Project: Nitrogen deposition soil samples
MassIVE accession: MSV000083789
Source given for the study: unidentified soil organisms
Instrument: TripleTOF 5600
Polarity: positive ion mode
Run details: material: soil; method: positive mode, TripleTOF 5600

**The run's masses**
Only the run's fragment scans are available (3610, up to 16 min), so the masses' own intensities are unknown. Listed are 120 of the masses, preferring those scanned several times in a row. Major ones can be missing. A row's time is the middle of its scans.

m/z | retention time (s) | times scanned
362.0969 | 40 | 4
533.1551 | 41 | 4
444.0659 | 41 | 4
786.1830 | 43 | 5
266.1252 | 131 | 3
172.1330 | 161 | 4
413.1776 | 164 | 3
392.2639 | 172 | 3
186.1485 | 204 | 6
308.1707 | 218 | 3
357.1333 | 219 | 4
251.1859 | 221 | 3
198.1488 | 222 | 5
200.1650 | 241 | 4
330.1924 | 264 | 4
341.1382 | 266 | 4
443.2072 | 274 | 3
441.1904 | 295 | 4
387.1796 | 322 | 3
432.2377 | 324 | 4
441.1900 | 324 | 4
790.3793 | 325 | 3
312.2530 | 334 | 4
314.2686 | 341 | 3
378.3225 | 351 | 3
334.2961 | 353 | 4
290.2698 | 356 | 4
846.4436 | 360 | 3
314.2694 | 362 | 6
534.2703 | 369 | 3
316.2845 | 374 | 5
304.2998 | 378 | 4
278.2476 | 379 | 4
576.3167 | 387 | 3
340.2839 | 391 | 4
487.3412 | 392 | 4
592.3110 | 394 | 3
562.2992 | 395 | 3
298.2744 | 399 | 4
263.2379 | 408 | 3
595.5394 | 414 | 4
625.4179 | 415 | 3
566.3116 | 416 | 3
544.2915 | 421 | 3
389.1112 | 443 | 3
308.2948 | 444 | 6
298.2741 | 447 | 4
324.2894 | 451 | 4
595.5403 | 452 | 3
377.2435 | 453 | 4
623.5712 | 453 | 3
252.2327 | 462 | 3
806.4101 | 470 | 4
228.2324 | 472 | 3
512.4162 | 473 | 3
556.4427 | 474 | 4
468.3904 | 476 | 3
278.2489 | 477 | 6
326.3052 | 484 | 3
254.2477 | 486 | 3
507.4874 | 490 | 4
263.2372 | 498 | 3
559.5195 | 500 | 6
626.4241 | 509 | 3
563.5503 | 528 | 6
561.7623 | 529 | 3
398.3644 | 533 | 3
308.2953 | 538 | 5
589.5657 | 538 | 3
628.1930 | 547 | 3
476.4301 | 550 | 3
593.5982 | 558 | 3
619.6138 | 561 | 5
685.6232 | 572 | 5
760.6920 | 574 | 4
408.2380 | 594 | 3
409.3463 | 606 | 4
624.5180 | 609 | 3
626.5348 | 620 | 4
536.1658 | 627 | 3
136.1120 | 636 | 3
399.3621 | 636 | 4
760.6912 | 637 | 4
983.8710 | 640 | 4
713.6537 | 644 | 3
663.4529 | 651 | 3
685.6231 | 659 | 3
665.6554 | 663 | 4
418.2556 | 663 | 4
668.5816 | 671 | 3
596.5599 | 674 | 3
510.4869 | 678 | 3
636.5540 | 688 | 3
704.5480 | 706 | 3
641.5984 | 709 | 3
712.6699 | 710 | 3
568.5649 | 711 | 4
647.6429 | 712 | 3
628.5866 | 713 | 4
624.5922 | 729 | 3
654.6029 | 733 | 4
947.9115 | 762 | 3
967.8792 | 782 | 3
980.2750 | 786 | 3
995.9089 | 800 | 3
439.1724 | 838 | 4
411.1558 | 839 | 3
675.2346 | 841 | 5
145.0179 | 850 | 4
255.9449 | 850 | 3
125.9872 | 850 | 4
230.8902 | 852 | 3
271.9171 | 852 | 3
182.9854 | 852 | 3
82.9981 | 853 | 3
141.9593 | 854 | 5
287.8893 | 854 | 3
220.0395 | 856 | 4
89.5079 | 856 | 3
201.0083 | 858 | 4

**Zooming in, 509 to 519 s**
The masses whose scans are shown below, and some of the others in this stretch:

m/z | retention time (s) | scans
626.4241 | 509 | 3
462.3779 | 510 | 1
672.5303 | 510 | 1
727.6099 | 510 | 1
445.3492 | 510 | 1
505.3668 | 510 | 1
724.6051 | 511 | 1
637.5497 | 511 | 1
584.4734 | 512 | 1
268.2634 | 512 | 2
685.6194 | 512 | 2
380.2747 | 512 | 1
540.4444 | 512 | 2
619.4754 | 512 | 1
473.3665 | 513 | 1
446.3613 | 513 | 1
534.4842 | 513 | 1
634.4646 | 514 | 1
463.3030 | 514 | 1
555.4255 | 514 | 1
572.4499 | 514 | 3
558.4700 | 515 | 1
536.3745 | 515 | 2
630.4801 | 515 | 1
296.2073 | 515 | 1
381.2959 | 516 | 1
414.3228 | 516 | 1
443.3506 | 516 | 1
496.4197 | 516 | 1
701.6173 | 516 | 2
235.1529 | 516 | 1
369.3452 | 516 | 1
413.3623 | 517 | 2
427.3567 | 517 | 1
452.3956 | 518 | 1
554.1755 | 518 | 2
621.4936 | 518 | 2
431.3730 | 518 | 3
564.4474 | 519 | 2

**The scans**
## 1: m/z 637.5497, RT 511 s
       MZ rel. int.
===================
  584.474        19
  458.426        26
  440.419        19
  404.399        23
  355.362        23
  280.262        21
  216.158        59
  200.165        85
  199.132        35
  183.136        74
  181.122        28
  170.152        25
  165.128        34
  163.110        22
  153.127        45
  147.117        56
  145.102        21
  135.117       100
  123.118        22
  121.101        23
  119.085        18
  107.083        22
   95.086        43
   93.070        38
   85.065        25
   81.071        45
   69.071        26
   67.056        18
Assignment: Ion formula probably C38H73N2O5+. This scan alone may not settle the call.
Peak formulas, by exact mass: 81.071 C6H9+; 85.065 C5H9O+; 93.070 C7H9+; 95.086 C7H11+; 119.085 C9H11+; 121.101 C9H13+; 123.118 C9H15+; 135.117 C10H15+; 145.102 C11H13+; 147.117 C11H15+; 153.127 C10H17O+; 165.128 C11H17O+; 170.152 C10H20NO+; 181.122 C11H17O2+; 183.136 C11H19O2+; 199.132 C11H19O3+; 200.165 C11H22NO2+; 216.158 C11H22NO3+; 280.262 C18H34NO+

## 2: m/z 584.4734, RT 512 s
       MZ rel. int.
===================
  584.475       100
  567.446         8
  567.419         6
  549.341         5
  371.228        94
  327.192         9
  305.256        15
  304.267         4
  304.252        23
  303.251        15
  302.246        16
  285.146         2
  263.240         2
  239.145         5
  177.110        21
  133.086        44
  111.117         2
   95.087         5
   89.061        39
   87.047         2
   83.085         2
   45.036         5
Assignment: [M+NH4]+ of C30H62O9; a weak lead is CCCCCCCCCCCCCCOCCOCCOCCOCCOCCOCCOCCOCCO or something close to it.
Peak formulas, by exact mass: 89.061 C4H9O2+; 133.086 C6H13O3+; 239.145 C17H19O+; 302.246 C20H32NO+; 303.251 C17H35O4+; 371.228 C16H35O9+; 567.446 C30H63O9+ (NH3 lost); 584.475 precursor
Candidates for C30H62O9 [M+NH4]+, with the chance of each: CCCCCCCCCCCCCCOCCOCCOCCOCCOCCOCCOCCOCCO, p=0.35; CCCCCCCCCCCCC(C)OCCOCCOCCOCCOCCOCCOCCOCCO (in silico), p=0.05; not listed, p=0.60

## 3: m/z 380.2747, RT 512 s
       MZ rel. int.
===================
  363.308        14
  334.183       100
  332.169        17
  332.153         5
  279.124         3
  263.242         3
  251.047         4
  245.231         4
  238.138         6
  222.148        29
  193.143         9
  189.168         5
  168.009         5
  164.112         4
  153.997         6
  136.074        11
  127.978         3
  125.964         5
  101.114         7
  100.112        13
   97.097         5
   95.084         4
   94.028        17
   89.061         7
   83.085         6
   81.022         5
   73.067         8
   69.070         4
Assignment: Low-mass fragments fit 100.112 C6H14N+, 83.085 C6H11+.

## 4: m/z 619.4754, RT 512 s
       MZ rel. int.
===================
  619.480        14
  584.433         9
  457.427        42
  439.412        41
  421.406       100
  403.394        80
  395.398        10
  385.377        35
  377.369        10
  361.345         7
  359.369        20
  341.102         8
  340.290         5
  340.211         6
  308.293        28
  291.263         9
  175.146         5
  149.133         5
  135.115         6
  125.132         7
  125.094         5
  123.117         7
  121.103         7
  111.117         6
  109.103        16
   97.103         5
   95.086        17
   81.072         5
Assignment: C34H67O9+; most likely C34H66O9 as [M+H]+. No structure assigned. Class: Fatty Acyls.
Peak formulas, by exact mass: 95.086 C7H11+; 109.103 C8H13+; 111.117 C8H15+; 123.117 C9H15+; 125.132 C9H17+; 149.133 C11H17+; 421.406 C28H53O2+; 439.412 C28H55O3+; 457.427 C28H57O4+; 619.480 precursor
Candidates for C34H66O9 [M+H]+, with the chance of each: 1-(O-glucopyranosyl)-3-keto-(1,25R,27R)-octacosanetriol, CC(O)CC(O)CCCCCCCCCCCCCCCCCCCCCC(=O)CCOC1OC(CO)C(O)C(O)C1O, p=0.15; not listed, p=0.85

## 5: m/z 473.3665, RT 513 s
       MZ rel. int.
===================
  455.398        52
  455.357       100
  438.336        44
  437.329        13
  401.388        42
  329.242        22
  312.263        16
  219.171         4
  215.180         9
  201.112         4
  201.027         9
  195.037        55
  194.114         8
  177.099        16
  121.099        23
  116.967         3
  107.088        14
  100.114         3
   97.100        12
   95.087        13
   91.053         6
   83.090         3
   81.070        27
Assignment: Ion formula probably C30H49O4+. This ion alone may not settle the call.

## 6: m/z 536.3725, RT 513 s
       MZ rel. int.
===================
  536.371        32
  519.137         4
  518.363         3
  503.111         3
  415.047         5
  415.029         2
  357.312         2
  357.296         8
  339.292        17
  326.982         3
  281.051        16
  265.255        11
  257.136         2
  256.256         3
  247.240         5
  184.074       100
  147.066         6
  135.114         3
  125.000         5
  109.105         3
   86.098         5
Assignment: Ion formula probably C27H55NO7P+.
Peak formulas, by exact mass: 125.000 C2H6O4P+; 147.066 C6H11O4+; 247.240 C18H31+; 536.371 precursor

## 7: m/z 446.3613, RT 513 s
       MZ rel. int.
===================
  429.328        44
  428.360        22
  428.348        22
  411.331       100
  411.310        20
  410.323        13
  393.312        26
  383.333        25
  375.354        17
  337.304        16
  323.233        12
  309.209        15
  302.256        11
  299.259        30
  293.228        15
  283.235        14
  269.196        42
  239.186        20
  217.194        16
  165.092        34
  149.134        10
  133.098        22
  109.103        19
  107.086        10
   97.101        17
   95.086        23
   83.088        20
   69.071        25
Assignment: Ion formula probably C28H48NO3+.

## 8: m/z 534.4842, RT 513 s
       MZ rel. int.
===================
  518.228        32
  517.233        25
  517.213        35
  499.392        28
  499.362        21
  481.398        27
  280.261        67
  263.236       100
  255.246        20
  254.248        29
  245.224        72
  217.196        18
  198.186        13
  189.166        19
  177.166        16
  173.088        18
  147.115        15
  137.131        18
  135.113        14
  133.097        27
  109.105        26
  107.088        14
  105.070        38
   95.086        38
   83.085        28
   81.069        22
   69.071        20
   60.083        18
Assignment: Low-mass fragments fit 95.086 C7H11+, 83.085 C6H11+, 69.071 C5H9+.

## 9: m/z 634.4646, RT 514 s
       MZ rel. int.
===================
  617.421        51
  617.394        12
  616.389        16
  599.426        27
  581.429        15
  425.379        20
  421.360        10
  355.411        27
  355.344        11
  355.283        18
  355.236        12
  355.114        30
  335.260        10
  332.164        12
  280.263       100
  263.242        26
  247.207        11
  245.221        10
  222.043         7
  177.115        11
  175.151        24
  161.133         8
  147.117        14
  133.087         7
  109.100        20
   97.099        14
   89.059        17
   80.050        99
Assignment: Mass differences fit H2O + NH3 to 599.426. Low-mass fragments fit 161.133 C12H17+, 89.059 C4H9O2+, 80.050 C5H6N+. Commonly read as 89.059 (polyethylene glycol unit), though other structures fit.

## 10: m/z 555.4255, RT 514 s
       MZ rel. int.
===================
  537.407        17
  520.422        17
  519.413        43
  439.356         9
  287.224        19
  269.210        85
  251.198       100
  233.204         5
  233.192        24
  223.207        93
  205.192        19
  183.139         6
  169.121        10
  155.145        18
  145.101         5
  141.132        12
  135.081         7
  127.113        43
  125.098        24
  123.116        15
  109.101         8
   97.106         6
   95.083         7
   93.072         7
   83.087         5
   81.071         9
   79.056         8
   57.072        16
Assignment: Low-mass fragments fit 145.101 C11H13+, 127.113 C8H15O+, 81.071 C6H9+, 79.056 C6H7+.

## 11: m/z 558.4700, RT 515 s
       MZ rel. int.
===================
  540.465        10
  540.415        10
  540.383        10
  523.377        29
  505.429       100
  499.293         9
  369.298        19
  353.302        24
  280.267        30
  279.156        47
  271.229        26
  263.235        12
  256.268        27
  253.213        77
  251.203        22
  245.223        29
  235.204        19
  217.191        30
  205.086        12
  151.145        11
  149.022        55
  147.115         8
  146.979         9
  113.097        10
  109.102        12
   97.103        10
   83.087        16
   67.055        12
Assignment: Low-mass fragments fit 109.102 C8H13+, 83.087 C6H11+, 67.055 C5H7+.

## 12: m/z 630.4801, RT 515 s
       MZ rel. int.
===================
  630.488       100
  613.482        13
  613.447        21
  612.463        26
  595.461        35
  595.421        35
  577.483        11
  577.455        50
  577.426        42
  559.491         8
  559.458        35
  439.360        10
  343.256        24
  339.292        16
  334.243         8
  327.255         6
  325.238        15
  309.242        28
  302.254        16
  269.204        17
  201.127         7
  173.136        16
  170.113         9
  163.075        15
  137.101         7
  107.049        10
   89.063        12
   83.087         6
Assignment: Low-mass fragments fit 83.087 C6H11+.

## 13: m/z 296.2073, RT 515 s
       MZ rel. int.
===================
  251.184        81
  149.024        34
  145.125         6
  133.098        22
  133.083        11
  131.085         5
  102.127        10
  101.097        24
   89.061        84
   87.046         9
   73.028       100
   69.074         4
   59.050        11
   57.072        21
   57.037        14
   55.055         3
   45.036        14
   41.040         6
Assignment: C13H30NO6+; most likely C13H26O6 as [M+NH4]+. No structure assigned.
Peak formulas, by exact mass: 59.050 C3H7O+; 73.028 C3H5O2+; 89.061 C4H9O2+; 101.097 C6H13O+; 131.085 C10H11+; 251.184 C12H27O5+ (CH3NO lost)
Candidates for C13H26O6 [M+NH4]+, with the chance of each: CCCCOCCOCCOCCOCCOC=O (in silico), p=0.22; not listed, p=0.78

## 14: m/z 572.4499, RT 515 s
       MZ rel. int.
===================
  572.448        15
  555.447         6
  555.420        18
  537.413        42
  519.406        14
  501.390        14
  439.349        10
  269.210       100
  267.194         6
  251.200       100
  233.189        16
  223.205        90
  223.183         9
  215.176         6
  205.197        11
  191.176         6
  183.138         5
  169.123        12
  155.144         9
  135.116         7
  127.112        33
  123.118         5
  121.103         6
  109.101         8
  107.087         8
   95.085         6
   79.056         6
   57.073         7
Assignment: Mass differences fit NH3 to 555.420, H2O + NH3 to 537.413. Low-mass fragments fit 155.144 C10H19O+, 123.118 C9H15+, 109.101 C8H13+, 95.085 C7H11+.

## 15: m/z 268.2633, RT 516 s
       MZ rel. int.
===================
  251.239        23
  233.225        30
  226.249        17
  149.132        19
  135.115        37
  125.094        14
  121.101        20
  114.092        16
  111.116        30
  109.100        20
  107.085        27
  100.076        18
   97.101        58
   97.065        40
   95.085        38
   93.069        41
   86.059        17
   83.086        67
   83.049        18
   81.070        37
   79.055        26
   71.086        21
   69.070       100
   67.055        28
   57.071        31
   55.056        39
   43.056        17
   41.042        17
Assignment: Tentatively the lipid FA 17:1 amide (C17H33NO, [M+H]+).
Peak formulas, by exact mass: 57.071 C4H9+; 67.055 C5H7+; 69.070 C5H9+; 71.086 C5H11+; 79.055 C6H7+; 81.070 C6H9+; 83.049 C5H7O+; 83.086 C6H11+; 86.059 C4H8NO+; 93.069 C7H9+; 95.085 C7H11+; 97.065 C6H9O+; 97.101 C7H13+; 100.076 C5H10NO+; 107.085 C8H11+; 109.100 C8H13+; 111.116 C8H15+; 114.092 C6H12NO+; 121.101 C9H13+; 135.115 C10H15+; 233.225 C17H29+ (H2O + NH3 lost); 251.239 C17H31O+ (NH3 lost)

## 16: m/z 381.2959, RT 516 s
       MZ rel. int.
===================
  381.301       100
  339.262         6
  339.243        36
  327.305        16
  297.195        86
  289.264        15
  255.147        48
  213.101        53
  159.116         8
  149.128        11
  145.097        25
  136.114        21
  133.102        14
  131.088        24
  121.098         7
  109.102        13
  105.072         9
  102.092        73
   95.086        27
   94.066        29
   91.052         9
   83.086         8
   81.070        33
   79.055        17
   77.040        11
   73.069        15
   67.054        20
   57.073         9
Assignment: Low-mass fragments fit 109.102 C8H13+, 95.086 C7H11+, 94.066 C6H8N+, 83.086 C6H11+, 81.070 C6H9+, 79.055 C6H7+, 67.054 C5H7+.

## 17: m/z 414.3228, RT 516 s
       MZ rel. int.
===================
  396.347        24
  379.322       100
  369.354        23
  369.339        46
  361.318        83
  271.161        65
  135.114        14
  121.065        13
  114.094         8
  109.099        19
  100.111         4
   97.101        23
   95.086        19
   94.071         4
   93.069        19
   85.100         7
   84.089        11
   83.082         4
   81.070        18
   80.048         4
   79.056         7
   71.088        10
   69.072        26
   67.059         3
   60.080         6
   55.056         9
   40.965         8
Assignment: Low-mass fragments fit 97.101 C7H13+, 95.086 C7H11+, 85.100 C6H13+, 60.080 C3H10N+.

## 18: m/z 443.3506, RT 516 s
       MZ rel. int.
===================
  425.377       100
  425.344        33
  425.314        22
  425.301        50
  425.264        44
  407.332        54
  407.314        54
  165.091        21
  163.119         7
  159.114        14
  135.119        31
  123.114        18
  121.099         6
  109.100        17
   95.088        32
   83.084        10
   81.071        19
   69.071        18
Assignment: Composition C29H47O3+; not identified further. This scan alone may not settle the call.

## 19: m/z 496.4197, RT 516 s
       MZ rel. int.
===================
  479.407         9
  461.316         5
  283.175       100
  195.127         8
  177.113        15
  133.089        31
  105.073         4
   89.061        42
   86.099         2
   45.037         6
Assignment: Composition C26H58NO7+; not identified further. Class: Organooxygen compounds.
Peak formulas, by exact mass: 283.175 C12H27O7+

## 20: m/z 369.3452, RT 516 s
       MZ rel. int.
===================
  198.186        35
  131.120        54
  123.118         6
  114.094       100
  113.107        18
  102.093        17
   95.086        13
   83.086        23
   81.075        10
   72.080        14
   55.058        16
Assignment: Low-mass fragments fit 123.118 C9H15+, 113.107 C6H13N2+, 95.086 C7H11+, 83.086 C6H11+, 72.080 C4H10N+.

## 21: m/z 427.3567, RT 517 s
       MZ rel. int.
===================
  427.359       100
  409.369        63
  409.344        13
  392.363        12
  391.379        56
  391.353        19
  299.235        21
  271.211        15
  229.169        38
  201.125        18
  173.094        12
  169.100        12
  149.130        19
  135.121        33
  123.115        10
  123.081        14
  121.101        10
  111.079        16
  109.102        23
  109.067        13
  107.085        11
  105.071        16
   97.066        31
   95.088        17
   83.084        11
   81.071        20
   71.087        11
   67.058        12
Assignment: Ion formula probably C29H47O2+. The call may need more than this one scan.

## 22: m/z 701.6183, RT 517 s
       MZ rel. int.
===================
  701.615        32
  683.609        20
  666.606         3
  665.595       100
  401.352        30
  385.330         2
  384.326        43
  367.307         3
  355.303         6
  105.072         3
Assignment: [M+H]+ of C44H80N2O4; a weak lead is CCCCCCC(O)CCCCCCCCCCC(=O)NCc1cccc(CNC(=O)CCCCCCCCCCC(O)CCCCCC)c1 or something close to it. Class: Fatty Acyls.
Peak formulas, by exact mass: 355.303 C25H39O+; 384.326 C26H42NO+; 401.352 C26H45N2O+; 665.595 C44H77N2O2+ (2 H2O lost); 683.609 C44H79N2O3+ (H2O lost); 701.615 precursor

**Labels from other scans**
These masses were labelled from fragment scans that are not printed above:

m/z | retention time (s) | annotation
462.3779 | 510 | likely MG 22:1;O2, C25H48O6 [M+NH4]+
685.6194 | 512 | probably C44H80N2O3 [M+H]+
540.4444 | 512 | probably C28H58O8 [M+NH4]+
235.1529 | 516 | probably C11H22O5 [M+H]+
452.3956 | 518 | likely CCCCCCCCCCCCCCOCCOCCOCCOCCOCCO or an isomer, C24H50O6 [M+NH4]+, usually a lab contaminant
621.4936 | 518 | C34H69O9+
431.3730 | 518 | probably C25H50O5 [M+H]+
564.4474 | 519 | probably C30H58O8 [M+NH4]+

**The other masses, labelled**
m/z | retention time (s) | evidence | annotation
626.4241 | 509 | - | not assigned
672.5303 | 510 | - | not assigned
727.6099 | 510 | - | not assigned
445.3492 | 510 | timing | probably [M+H]+ of the molecule that gives 462.3779 (likely MG 22:1;O2)
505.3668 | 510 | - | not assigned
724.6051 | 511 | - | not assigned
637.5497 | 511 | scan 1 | tentatively C38H73N2O5+
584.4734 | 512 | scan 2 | tentatively CCCCCCCCCCCCCCOCCOCCOCCOCCOCCOCCOCCOCCO or an isomer, C30H62O9 [M+NH4]+, usually a lab contaminant
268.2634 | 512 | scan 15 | tentatively FA 17:1 amide, C17H33NO [M+H]+, usually a lab contaminant
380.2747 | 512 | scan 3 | not assigned
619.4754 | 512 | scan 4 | probably C34H66O9 [M+H]+
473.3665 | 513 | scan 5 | tentatively C30H49O4+
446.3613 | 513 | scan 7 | tentatively C28H48NO3+
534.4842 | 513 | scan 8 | not assigned
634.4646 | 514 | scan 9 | not assigned
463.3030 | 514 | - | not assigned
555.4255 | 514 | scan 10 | not assigned
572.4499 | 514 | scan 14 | not assigned
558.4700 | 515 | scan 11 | not assigned
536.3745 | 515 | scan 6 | tentatively C27H55NO7P+
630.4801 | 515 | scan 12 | not assigned
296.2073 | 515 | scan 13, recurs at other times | probably C13H26O6 [M+NH4]+ (perhaps background, or a peak's tail)
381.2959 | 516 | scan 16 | not assigned
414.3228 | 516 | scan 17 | not assigned
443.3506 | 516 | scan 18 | probably C29H47O3+
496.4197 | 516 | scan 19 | C26H58NO7+
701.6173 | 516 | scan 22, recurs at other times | tentatively CCCCCCC(O)CCCCCCCCCCC(=O)NCc1cccc(CNC(=O)CCCCCCCCCCC(O)CCCCCC)c1 or an isomer, C44H80N2O4 [M+H]+, usually a lab contaminant (perhaps background, or a peak's tail)
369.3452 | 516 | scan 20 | not assigned
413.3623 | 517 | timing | probably [M+H-H2O]+ of the molecule that gives 431.3730 (C25H50O5)
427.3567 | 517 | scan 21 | tentatively C29H47O2+
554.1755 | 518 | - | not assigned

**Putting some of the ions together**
- At 510 s, 2 masses probably come from one molecule, likely MG 22:1;O2 (C25H48O6): 462.3779 [M+NH4]+ and 445.3492 [M+H]+.
- At 518 s, 2 masses probably come from one molecule, C25H50O5: 431.3730 [M+H]+ and 413.3623 [M+H-H2O]+.